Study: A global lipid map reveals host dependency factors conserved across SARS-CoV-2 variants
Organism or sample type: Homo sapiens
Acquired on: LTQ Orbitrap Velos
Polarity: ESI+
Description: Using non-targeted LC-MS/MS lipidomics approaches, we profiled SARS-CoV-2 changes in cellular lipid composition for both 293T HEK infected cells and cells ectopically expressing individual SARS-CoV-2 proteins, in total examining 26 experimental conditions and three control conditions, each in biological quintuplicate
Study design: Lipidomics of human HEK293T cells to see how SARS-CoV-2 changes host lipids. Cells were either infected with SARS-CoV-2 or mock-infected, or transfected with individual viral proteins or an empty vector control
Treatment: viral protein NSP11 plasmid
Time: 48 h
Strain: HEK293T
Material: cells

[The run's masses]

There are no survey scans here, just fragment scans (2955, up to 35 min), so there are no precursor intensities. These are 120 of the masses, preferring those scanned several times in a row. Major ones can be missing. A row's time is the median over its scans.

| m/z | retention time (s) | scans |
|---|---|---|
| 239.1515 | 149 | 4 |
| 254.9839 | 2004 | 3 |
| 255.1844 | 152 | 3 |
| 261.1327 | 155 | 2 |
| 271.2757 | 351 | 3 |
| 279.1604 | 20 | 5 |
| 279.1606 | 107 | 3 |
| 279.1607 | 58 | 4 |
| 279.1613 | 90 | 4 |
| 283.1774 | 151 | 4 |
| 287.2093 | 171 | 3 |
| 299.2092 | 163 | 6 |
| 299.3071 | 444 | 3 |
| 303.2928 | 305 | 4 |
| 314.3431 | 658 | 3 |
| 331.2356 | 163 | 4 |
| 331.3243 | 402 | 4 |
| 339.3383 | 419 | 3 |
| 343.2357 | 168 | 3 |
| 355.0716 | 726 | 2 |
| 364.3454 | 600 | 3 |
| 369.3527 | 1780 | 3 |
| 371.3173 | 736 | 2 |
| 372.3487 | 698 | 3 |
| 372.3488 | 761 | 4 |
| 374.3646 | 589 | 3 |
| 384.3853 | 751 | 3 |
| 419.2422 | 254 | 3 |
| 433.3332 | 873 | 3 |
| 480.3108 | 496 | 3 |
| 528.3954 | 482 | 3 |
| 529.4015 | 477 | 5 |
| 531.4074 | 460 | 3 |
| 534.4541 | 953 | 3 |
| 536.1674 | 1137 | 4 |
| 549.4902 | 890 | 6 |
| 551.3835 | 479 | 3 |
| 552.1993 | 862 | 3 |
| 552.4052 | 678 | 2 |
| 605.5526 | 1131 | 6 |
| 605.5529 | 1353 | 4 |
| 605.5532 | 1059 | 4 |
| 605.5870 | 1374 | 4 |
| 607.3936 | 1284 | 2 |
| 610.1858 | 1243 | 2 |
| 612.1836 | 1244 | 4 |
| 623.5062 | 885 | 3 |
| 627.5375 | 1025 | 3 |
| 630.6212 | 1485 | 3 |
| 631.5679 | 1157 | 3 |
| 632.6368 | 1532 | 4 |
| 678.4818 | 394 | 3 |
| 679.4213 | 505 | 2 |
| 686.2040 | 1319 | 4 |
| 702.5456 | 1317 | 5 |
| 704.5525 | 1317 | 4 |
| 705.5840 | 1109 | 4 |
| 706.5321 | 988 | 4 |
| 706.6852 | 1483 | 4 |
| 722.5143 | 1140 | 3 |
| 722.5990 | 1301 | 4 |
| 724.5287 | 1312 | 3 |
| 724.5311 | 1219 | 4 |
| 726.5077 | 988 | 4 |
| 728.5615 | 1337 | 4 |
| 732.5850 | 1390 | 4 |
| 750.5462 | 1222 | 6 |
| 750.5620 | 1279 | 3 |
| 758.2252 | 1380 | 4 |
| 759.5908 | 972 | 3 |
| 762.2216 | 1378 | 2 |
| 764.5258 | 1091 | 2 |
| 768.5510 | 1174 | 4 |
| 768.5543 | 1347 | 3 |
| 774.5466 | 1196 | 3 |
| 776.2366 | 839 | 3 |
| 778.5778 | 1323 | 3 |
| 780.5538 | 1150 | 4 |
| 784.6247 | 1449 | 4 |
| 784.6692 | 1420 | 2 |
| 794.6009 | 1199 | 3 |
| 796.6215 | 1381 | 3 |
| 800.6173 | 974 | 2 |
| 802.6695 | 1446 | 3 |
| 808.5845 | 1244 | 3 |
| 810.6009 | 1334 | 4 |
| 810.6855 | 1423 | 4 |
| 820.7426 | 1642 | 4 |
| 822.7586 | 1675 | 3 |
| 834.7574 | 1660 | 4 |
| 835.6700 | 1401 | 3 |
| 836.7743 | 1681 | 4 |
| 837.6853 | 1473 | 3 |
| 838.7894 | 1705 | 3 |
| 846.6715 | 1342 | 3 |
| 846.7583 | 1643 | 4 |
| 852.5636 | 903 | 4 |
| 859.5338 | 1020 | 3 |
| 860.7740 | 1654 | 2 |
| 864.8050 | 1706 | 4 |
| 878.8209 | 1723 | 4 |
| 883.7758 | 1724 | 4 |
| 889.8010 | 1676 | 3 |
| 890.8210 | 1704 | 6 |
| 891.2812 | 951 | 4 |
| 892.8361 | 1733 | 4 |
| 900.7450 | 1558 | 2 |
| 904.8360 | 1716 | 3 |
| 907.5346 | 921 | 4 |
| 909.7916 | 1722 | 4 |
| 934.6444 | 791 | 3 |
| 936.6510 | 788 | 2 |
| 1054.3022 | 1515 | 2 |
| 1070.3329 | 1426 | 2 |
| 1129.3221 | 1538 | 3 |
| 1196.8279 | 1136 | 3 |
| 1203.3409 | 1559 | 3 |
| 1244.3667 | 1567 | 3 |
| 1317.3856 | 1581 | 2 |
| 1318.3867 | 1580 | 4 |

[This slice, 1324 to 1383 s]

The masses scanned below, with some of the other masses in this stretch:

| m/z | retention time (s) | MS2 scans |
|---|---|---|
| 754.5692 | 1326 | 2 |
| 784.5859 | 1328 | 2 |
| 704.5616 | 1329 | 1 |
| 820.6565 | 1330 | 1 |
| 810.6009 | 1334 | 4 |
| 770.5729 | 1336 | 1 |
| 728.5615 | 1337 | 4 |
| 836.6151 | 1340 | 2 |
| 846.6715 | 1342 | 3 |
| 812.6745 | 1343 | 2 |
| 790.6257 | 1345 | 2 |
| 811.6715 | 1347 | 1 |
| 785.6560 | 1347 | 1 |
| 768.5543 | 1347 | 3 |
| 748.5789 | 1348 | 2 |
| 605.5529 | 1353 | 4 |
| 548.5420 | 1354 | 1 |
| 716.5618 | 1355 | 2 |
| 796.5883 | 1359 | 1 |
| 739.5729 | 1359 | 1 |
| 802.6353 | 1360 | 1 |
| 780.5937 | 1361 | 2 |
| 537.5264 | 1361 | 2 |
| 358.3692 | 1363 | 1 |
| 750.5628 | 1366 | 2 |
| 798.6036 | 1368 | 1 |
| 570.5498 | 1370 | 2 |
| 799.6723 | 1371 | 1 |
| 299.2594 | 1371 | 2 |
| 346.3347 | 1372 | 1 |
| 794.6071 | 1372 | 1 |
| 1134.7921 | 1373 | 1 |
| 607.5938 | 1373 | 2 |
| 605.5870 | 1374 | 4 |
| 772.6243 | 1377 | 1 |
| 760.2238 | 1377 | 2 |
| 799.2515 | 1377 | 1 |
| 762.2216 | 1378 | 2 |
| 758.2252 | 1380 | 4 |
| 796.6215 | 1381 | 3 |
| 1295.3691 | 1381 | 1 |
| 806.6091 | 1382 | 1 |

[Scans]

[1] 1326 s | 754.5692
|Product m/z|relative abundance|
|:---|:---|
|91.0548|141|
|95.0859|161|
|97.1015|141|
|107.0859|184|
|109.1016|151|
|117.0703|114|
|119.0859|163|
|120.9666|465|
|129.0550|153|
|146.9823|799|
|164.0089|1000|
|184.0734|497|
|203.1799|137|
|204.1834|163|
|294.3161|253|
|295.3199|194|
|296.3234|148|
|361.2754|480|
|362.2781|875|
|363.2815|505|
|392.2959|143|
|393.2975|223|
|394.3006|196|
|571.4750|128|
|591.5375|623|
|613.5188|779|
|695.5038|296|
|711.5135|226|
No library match. No formula scored well. Fragments with one fitting formula: 129.0550 C6H9O3+, 119.0859 C9H11+, 117.0703 C9H9+, 109.1016 C8H13+, 107.0859 C8H11+, 97.1015 C7H13+, 95.0859 C7H11+, 91.0548 C7H7+.

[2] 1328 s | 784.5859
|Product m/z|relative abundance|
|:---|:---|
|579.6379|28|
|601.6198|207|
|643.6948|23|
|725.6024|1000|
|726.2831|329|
Best ion formula, uncertain: C42H84NNaO8P+. This scan alone may not settle the call. Some main peaks are unassigned, so the spectrum may be mixed.

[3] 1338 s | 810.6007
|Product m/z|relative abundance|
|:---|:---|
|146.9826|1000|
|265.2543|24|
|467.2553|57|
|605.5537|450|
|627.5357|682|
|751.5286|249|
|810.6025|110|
Best ion formula, uncertain: C44H86NNaO8P+. This scan alone may not settle the call. Estimated probability 0.84.
Annotated peaks: m/z 146.9826 C2H5NaO4P+; m/z 467.2553 C23H41NaO6P+; m/z 605.5537 C39H73O4+; m/z 751.5286 C41H77NaO8P+ (loss of C3H9N); m/z 810.6025 precursor

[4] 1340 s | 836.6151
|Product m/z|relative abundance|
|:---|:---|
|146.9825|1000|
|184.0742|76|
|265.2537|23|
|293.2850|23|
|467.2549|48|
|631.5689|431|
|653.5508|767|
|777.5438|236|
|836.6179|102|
C46H88NNaO8P+; most likely C46H88NO8P as [M+Na]+. No structure assigned. This scan alone may not settle the call. Estimated probability 0.80.
Annotated peaks: m/z 146.9825 C2H5NaO4P+; m/z 467.2549 C23H41NaO6P+; m/z 777.5438 C43H79NaO8P+ (loss of C3H9N); m/z 836.6179 precursor

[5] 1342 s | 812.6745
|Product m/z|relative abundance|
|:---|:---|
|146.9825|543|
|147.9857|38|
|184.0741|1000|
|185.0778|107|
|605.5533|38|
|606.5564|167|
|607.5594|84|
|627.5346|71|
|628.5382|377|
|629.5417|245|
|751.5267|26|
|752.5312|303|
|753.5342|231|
Best ion formula, uncertain: C47H92N2O6P+. What was isolated is the M+1 isotope of that ion.

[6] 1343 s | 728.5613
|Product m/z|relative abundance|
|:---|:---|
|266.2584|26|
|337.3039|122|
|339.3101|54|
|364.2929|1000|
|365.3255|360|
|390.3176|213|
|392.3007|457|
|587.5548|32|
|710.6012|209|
Best ion formula, uncertain: C41H79NO7P+. This scan alone may not settle the call. Some main peaks are unassigned, so the spectrum may be mixed.

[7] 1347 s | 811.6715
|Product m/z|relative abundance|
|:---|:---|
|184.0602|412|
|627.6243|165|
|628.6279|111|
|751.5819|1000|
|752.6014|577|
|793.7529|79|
Best ion formula, uncertain: C47H92N2O6P+. This scan alone may not settle the call.

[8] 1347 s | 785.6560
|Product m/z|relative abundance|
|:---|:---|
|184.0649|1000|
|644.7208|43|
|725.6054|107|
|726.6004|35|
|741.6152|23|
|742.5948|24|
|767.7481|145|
C45H90N2O6P+; most likely C45H89N2O6P as [M+H]+. No structure assigned. This scan alone may not settle the call. Estimated probability 0.93.

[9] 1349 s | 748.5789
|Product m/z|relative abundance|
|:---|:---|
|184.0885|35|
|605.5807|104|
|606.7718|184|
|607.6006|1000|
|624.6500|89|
Best ion formula, uncertain: C41H81NO8P+. What was isolated is the M+2 isotope of that ion.

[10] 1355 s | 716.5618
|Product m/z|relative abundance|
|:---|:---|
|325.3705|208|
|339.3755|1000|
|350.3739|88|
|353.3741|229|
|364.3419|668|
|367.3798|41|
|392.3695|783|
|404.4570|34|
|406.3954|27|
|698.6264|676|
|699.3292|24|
Ion formula C40H79NO7P+; adduct and structure open. This scan alone may not settle the call. Some main peaks are unassigned, so the spectrum may be mixed.

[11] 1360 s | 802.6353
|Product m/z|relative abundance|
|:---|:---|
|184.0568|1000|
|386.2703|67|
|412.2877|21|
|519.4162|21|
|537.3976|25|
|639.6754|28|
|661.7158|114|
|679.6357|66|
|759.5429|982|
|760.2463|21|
Best ion formula, uncertain: C45H89NO8P+. Some main peaks are unassigned, so the spectrum may be mixed.

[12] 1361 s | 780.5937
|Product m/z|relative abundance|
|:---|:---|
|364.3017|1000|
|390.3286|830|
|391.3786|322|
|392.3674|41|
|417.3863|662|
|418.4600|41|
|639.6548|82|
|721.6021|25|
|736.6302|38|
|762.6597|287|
Best ion formula, uncertain: C45H83NO7P+. Estimated probability 0.80.
Annotated peaks: m/z 364.3017 C26H38N+

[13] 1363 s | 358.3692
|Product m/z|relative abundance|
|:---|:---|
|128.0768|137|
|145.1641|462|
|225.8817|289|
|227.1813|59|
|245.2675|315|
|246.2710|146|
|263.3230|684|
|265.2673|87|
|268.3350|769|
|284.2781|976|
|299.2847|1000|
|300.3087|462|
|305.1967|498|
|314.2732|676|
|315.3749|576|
Ion formula C22H48NO2+; adduct and structure open. Some main peaks are unassigned, so the spectrum may be mixed.

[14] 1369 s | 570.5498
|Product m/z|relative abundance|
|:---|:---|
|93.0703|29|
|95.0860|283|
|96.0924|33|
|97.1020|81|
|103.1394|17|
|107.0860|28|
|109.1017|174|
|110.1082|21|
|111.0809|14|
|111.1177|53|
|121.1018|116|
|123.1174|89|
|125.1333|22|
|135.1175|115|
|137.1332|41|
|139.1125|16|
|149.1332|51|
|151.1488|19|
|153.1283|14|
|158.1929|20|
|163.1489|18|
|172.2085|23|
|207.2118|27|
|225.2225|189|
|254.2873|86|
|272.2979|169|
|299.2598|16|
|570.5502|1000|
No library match. Candidate ion formulas, none certain: C35H72NO4+ 0.17. Fragments with one fitting formula: 163.1489 C12H19+, 153.1283 C10H17O+, 151.1488 C11H19+, 149.1332 C11H17+, 139.1125 C9H15O+, 137.1332 C10H17+, 135.1175 C10H15+, 125.1333 C9H17+, 123.1174 C9H15+, 121.1018 C9H13+, 111.1177 C8H15+, 109.1017 C8H13+, 107.0860 C8H11+, 97.1020 C7H13+, 95.0860 C7H11+, 93.0703 C7H9+.

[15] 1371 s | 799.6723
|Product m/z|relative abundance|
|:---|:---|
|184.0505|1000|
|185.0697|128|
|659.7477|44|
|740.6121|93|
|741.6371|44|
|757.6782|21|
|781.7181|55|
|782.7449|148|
Likely the lipid SM 41:2;O2 (C46H91N2O6P, [M+H]+). This scan alone may not settle the call. Estimated probability 0.83.
Annotated peaks: m/z 185.0697 C4H14N2O4P+

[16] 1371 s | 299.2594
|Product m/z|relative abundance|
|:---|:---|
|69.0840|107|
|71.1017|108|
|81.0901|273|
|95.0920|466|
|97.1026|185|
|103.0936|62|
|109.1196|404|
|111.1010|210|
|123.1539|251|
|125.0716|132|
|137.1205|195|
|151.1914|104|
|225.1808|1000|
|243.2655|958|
Ion formula C18H35O3+; adduct and structure open. This scan alone may not settle the call. Some main peaks are unassigned, so the spectrum may be mixed.

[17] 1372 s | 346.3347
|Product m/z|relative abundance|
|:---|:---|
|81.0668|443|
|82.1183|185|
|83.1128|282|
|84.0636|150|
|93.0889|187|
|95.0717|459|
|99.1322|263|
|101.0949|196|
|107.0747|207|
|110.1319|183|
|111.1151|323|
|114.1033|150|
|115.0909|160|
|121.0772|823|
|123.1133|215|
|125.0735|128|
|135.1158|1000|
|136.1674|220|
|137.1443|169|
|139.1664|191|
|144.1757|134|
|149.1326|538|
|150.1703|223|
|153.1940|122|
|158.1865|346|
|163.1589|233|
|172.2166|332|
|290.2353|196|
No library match. No formula scored well. Fragments with one fitting formula: 144.1757 C9H22N+, 121.0772 C7H9N2+, 114.1033 C5H12N3+.

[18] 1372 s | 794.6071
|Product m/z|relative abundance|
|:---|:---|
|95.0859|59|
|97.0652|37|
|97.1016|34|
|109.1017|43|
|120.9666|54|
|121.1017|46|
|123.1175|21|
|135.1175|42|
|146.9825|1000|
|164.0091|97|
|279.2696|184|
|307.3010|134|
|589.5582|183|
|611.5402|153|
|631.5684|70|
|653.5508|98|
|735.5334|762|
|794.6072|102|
Tentatively the lipid PC O-36:2 (C44H86NO7P, [M+Na]+). Estimated probability 0.64.
Annotated peaks: m/z 95.0859 C7H11+; m/z 109.1017 C8H13+; m/z 121.1017 C9H13+; m/z 135.1175 C10H15+; m/z 146.9825 C2H5NaO4P+; m/z 164.0091 C2H8NNaO4P+; m/z 279.2696 C19H35O+; m/z 307.3010 C21H39O+; m/z 735.5334 C41H77NaO7P+ (loss of C3H9N); m/z 794.6072 precursor

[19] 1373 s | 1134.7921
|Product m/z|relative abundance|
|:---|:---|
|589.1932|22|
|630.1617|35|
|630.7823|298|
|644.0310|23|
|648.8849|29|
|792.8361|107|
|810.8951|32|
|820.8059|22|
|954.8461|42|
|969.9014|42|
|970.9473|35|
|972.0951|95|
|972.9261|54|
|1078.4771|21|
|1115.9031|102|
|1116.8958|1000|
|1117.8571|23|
Best ion formula, uncertain: C60H112NO18+. This scan alone may not settle the call.

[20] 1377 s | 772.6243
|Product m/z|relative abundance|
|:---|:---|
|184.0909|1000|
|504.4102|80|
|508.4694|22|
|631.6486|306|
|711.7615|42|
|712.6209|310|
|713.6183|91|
Elutes with scan 18, and together they fit one molecule, C44H86NO7P, as [M+Na]+ there and [M+H]+ here. That would make the ion C44H87NO7P+.

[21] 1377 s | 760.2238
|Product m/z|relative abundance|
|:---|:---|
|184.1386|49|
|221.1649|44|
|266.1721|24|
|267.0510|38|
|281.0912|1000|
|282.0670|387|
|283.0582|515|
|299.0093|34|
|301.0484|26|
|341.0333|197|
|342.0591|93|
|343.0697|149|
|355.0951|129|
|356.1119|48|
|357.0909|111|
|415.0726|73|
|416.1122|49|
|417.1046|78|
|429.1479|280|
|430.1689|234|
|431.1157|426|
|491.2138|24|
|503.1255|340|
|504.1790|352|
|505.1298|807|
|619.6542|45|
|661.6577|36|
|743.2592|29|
Reads as siloxane background ion. This scan alone may not settle the call. Estimated probability 0.93.

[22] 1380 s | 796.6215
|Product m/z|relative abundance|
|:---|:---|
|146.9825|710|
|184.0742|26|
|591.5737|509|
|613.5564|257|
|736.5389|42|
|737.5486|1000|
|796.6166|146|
Best ion formula, uncertain: C44H88NNaO7P+. Estimated probability 0.80. Class: Glycerophospholipids.
Annotated peaks: m/z 146.9825 C2H5NaO4P+; m/z 737.5486 C41H79NaO7P+ (loss of C3H9N); m/z 796.6166 precursor

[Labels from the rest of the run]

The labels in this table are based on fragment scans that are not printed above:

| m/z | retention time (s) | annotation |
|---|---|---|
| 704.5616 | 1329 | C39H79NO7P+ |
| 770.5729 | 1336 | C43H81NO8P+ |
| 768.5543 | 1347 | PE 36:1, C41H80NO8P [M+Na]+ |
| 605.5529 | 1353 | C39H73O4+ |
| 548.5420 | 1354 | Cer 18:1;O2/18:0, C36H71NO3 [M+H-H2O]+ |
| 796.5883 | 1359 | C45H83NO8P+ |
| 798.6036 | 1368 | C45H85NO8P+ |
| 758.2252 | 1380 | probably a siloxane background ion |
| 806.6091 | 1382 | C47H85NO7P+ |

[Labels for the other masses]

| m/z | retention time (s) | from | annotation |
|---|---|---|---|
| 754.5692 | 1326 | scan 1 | unlabelled |
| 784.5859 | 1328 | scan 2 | tentatively C42H84NNaO8P+ (the spectrum may be mixed) |
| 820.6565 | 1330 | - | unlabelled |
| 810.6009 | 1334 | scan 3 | tentatively C44H86NNaO8P+ |
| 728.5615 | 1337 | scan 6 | tentatively C41H79NO7P+ (the spectrum may be mixed) |
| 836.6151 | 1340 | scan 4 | probably C46H88NO8P [M+Na]+ |
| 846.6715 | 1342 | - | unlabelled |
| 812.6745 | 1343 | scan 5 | perhaps an isotope peak of C47H92N2O6P+ |
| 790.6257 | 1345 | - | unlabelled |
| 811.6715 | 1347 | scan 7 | tentatively C47H92N2O6P+ |
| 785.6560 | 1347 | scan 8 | probably C45H89N2O6P [M+H]+ |
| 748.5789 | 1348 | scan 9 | perhaps an isotope peak of C41H81NO8P+ |
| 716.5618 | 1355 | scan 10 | probably C40H79NO7P+ (the spectrum may be mixed) |
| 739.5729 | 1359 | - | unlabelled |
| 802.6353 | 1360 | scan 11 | tentatively C45H89NO8P+ (the spectrum may be mixed) |
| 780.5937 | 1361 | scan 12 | tentatively C45H83NO7P+ |
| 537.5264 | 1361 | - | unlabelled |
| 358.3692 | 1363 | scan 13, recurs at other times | probably C22H48NO2+ (the spectrum may be mixed) (perhaps background, or a peak's tail) |
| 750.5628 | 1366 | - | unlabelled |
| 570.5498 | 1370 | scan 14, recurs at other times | unlabelled (perhaps background, or a peak's tail) |
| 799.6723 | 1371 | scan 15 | likely SM 41:2;O2, C46H91N2O6P [M+H]+ |
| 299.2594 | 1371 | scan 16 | probably C18H35O3+ (the spectrum may be mixed) |
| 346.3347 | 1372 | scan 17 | unlabelled |
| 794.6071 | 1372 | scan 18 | tentatively PC O-36:2, C44H86NO7P [M+Na]+ |
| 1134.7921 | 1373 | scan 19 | tentatively C60H112NO18+ |
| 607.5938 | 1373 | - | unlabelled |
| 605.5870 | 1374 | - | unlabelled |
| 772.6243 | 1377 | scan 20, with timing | probably [M+H]+ of the molecule that gives 794.6071 (tentatively PC O-36:2) |
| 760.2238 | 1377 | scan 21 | probably a siloxane background ion |
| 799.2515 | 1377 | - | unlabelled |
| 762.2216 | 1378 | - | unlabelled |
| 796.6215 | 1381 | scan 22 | tentatively C44H88NNaO7P+ |
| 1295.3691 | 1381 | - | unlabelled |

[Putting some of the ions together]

- At 1372 s, 2 masses probably come from one molecule, tentatively PC O-36:2 (C44H86NO7P): 794.6071 [M+Na]+ and 772.6243 [M+H]+.